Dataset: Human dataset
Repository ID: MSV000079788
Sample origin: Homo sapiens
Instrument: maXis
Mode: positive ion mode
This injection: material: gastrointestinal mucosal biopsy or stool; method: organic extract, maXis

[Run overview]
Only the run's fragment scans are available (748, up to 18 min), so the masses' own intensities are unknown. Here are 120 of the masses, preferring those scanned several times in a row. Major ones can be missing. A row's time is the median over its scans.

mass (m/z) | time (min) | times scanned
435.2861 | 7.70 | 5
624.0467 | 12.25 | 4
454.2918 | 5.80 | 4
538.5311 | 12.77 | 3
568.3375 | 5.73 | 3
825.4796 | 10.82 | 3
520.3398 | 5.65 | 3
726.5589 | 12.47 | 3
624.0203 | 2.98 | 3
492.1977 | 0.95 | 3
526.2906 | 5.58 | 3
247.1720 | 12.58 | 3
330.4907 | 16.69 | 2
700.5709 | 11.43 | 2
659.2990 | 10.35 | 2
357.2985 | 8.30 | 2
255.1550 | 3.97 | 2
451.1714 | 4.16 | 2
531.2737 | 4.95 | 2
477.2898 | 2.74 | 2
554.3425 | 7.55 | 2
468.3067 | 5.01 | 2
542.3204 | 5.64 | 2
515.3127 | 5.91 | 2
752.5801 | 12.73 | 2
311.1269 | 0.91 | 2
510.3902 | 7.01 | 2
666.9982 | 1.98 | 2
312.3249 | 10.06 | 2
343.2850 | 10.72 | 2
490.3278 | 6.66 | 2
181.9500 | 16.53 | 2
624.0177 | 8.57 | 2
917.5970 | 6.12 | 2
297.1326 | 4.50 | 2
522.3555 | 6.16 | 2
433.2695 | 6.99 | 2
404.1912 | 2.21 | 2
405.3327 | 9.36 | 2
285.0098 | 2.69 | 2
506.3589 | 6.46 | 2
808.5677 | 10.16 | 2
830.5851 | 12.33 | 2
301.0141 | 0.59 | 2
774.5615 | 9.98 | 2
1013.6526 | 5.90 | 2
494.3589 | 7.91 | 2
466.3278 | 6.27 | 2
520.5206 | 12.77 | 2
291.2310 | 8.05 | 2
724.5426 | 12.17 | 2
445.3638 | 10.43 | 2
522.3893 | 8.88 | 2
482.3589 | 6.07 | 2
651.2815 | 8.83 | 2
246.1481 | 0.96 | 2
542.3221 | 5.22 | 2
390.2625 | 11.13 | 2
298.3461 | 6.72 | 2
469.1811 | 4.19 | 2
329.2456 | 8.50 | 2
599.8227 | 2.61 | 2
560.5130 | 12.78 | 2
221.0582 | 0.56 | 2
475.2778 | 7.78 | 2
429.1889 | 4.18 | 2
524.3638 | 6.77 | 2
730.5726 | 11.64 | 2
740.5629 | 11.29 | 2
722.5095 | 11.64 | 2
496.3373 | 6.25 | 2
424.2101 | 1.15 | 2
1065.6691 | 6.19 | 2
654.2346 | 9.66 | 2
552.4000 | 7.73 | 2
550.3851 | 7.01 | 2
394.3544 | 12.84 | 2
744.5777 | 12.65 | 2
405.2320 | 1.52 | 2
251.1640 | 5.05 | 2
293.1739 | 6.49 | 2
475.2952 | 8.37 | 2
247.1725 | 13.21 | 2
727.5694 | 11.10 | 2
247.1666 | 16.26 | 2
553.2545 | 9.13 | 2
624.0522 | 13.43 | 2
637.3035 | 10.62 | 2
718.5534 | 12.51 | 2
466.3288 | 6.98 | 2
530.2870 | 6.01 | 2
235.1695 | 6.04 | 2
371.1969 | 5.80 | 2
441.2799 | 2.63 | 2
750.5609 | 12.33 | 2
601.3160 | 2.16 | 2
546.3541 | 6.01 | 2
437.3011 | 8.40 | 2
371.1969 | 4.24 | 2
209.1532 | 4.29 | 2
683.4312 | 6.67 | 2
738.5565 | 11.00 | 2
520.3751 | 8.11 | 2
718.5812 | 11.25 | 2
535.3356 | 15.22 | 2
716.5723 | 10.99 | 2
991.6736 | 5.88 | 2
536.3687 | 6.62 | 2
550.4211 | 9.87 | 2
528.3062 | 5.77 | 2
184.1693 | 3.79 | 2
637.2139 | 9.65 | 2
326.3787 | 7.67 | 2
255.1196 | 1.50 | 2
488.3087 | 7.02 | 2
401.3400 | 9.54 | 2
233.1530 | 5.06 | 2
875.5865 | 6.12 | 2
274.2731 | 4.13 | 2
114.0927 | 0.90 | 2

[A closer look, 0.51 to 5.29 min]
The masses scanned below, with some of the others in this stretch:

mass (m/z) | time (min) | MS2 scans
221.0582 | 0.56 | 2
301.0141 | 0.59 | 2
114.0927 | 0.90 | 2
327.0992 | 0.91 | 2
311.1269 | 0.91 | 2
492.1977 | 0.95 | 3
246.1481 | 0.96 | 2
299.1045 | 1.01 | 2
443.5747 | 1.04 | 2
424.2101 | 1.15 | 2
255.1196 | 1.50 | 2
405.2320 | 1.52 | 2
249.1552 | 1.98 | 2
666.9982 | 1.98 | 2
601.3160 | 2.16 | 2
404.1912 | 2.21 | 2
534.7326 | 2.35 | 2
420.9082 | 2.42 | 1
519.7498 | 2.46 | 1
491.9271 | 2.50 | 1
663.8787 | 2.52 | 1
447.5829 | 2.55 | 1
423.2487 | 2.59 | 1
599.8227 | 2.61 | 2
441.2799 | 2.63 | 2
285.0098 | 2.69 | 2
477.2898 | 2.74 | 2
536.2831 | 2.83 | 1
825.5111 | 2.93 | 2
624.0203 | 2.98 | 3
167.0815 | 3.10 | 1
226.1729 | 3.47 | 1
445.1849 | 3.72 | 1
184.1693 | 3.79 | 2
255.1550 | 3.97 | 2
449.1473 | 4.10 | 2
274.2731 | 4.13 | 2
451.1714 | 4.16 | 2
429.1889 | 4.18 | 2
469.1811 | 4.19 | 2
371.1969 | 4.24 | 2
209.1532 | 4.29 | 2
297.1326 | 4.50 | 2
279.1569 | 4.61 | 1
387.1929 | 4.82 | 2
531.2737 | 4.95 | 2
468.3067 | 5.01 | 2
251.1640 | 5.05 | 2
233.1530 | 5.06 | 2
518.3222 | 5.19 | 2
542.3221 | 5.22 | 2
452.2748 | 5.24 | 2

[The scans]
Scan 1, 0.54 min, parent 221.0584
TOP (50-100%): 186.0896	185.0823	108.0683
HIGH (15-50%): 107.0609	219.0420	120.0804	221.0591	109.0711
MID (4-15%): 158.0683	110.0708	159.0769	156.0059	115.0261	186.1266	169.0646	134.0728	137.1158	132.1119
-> Precursor loses HCl to 185.0823. Ion C10H10ClN4+, likely [M+H]+ of C10H9ClN4; structure open. Confidence 0.79.
Chance of each structure for C10H9ClN4 [M+H]+:
- Cc1cc2cc3n(c2nn1)N=C(Cl)CC3, p=0.15
- none of these, p=0.85

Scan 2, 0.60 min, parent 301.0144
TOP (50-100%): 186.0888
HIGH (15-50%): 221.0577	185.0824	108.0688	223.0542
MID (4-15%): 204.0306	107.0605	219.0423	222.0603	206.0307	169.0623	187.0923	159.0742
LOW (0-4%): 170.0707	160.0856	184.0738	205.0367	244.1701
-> Precursor loses SO3 to 221.0577. Fragments with one fitting formula: 107.0605 C6H7N2+. Formula: undetermined. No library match.

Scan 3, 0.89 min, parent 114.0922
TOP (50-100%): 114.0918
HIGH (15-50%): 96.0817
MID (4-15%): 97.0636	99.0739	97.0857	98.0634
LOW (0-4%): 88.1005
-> Precursor loses H2O to 96.0817. Fragments with one fitting formula: 96.0817 C6H10N+. Formula: undetermined. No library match.

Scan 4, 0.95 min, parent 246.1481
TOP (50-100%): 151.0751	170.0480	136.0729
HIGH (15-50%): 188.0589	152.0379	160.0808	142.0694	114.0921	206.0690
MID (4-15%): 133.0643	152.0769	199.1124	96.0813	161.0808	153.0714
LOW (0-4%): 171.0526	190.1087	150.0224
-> Fragments with one fitting formula: 114.0921 C6H12NO+, 96.0813 C6H10N+. Formula: undetermined. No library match.

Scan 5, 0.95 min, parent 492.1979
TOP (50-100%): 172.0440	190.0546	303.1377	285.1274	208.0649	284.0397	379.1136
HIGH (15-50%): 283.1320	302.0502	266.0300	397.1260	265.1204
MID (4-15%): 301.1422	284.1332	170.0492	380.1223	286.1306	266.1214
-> Tentative formulas, best first: C21H35NO10P+ 0.17. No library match.

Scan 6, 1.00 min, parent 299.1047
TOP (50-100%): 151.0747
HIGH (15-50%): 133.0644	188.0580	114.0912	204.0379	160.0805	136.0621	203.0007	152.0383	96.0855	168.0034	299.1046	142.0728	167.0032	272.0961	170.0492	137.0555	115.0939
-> Precursor loses HCN to 272.0961. Tentative formulas, best first: C13H19N2O4S+ 0.26. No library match.

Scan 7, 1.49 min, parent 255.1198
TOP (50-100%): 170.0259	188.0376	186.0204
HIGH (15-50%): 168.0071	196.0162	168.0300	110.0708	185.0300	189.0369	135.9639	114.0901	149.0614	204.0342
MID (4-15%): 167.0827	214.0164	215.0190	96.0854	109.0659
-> Fragments with one fitting formula: 110.0708 C5H8N3+. Possible markers: 110.0708 (histidine immonium). Formula: undetermined. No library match.

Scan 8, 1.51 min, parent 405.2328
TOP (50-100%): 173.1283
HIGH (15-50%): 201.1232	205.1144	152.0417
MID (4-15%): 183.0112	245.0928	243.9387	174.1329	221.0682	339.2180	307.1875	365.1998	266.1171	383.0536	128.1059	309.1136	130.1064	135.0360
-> Tentative composition C17H33N4O7+. Confidence 0.54.

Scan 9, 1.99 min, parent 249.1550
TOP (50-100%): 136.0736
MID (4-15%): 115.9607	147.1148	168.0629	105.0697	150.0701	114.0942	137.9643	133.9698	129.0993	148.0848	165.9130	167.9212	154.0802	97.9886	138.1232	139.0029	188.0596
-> Tentative composition C12H22N2NaO2+. Another ion of the same compound would help confirm this. Confidence 0.52.

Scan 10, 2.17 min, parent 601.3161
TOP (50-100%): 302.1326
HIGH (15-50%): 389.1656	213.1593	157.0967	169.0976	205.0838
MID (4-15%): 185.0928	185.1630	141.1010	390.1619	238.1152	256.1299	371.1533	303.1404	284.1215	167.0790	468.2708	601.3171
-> Ion C26H45N6O10+, likely [M+H]+ of C26H44N6O10; structure open. Confidence 0.88. Class: Polypeptides.

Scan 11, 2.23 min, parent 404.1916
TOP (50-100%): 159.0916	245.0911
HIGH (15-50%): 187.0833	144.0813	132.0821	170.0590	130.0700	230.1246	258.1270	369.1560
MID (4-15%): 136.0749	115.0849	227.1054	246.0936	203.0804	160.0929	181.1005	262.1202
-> Precursor loses H2O + NH3 to 369.1560. Tentative composition C19H26N5O5+. Confidence 0.59.
Chance of each structure for C19H25N5O5 [M+H]+:
- CC(NC(=O)C(N)Cc1c[nH]c2ccccc12)C(=O)NC(CCC(N)=O)C(=O)O, p=0.13
- CC(N)C(=O)NC(Cc1c[nH]c2ccccc12)C(=O)NC(CCC(N)=O)C(=O)O, p=0.05
- none of these, p=0.82

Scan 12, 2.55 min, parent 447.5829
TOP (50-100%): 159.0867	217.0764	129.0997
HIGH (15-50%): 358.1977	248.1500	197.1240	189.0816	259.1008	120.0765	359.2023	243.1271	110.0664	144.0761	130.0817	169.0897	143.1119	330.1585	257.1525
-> Fragments with one fitting formula: 144.0761 C5H10N3O2+. Formula: undetermined. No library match.

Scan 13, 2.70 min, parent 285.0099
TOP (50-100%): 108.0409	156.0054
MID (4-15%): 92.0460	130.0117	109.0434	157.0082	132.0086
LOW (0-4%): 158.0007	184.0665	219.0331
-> Tentative composition C9H9N4O3S2+.

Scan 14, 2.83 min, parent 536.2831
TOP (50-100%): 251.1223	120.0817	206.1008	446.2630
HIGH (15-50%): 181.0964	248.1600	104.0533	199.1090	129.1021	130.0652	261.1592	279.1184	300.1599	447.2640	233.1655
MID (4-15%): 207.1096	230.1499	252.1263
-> Fragments with one fitting formula: 130.0652 C9H8N+, 120.0817 C8H10N+. Possible markers: 130.0652 (indole methylene), 120.0817 (phenylalanine immonium). Formula: undetermined. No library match.

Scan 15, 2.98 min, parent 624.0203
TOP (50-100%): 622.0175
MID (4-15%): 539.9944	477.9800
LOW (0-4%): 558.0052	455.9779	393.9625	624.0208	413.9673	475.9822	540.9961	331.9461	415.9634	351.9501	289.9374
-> Likely inorganic or metal-containing ion. Confidence 0.80.

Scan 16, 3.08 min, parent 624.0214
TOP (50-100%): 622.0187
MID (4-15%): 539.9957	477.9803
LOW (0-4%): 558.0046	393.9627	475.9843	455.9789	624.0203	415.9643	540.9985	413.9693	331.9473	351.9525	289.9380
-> Likely inorganic or metal-containing ion. Confidence 0.80.

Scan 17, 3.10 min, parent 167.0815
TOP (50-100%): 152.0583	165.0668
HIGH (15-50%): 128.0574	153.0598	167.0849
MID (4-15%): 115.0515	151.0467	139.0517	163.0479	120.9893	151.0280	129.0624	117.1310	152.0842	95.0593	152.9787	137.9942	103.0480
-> Tentative composition C8H11N2O2+.

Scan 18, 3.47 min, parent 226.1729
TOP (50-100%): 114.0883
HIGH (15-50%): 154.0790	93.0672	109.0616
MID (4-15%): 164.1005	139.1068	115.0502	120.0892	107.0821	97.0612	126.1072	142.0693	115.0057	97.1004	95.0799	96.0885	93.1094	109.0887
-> Formula: undetermined. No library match.

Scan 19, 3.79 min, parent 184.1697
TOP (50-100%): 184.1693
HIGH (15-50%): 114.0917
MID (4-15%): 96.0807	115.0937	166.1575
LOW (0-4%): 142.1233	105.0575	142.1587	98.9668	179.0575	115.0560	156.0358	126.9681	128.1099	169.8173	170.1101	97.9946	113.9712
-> Ion C11H22NO+, likely [M+H]+ of C11H21NO; structure open. Confidence 0.80.
Chance of each structure:
- 6-(pentylamino)hexanoic acid, CCCCCNCCCCCC(=O)O as [M+H-H2O]+, p=0.08
- N-propan-2-yloct-2-enamide, CCCCCC=CC(=O)NC(C)C as [M+H]+, p=0.04
- none of these, p=0.88

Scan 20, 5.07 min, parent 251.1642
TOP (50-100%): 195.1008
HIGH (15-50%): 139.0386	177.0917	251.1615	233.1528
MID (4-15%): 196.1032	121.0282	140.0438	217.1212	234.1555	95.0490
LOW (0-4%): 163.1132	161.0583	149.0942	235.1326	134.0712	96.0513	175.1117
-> The ion is C15H23O3+. Confidence 1.00. Class: Benzene and substituted derivatives.

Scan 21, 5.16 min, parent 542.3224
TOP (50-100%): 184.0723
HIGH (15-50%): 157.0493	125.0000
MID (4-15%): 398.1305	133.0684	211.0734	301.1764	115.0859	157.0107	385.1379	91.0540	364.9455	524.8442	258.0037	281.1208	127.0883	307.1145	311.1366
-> Fragment formulas: 184.0723 C5H15NO4P+, 157.0493 C7H9O4+, 125.0000 C2H6O4P+. The ion is C28H49NO7P+. Confidence 0.97. Class: Glycerophospholipids.

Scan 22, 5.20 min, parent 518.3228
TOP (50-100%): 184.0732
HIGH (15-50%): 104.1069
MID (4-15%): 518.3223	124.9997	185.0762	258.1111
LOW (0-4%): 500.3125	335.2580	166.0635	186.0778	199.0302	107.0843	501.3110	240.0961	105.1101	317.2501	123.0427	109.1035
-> Fragments: 184.0732 C5H15NO4P+, 104.1069 C5H14NO+. Lipid: LPC 18:3 (C26H48NO7P, [M+H]+). Double-bond position and branching are not determined.

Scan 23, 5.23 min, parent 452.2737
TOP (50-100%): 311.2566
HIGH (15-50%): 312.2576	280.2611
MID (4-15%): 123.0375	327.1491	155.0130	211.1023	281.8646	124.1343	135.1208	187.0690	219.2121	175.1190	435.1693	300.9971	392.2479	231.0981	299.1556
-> Precursor loses C2H8NO4P to 311.2566. Tentative composition C21H43NO7P+. Confidence 0.76.

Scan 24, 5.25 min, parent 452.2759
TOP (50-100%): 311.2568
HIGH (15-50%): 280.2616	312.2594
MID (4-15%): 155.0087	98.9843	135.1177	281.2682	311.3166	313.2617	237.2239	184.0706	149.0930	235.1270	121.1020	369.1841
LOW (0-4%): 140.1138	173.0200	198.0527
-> The ion is C21H43NO7P+. Confidence 1.00. Class: Glycerophospholipids.

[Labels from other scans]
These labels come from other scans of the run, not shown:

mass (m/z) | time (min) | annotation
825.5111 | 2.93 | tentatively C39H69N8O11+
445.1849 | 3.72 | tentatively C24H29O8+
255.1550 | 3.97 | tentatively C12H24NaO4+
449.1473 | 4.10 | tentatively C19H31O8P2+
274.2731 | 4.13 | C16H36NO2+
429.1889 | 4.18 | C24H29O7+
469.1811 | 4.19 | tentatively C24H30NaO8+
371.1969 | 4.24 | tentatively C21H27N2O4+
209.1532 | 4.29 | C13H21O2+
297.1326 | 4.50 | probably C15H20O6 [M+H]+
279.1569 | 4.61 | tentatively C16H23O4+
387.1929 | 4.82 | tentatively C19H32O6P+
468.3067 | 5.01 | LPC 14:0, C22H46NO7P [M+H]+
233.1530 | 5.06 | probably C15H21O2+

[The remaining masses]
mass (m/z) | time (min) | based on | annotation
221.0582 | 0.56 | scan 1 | probably C10H9ClN4 [M+H]+
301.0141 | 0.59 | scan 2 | unassigned
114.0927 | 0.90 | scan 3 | unassigned
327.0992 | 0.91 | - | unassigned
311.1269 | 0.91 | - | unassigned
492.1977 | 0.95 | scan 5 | unassigned
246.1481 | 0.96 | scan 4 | unassigned
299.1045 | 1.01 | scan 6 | unassigned
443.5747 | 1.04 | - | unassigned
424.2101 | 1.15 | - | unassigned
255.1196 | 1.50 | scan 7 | unassigned
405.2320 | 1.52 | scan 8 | tentatively C17H33N4O7+
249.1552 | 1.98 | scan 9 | tentatively C12H22N2NaO2+
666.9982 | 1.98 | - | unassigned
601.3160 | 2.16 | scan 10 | probably C26H44N6O10 [M+H]+
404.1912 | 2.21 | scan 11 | tentatively C19H26N5O5+
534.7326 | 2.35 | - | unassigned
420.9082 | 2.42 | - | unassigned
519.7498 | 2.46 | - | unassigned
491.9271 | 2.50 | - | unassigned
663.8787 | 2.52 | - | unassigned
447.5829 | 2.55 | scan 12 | unassigned
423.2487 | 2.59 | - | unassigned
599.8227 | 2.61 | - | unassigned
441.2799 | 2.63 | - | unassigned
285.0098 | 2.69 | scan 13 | tentatively C9H9N4O3S2+
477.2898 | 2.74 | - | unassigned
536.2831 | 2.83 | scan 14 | unassigned
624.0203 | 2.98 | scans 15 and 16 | probably an inorganic or metal-containing ion
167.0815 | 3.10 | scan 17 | tentatively C8H11N2O2+
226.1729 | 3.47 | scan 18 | unassigned
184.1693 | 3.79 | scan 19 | probably C11H21NO [M+H]+
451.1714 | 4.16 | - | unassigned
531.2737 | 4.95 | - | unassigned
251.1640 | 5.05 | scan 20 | C15H23O3+
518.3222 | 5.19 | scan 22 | LPC 18:3, C26H48NO7P [M+H]+
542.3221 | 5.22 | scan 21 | C28H49NO7P+
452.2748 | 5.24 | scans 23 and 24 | tentatively C21H43NO7P+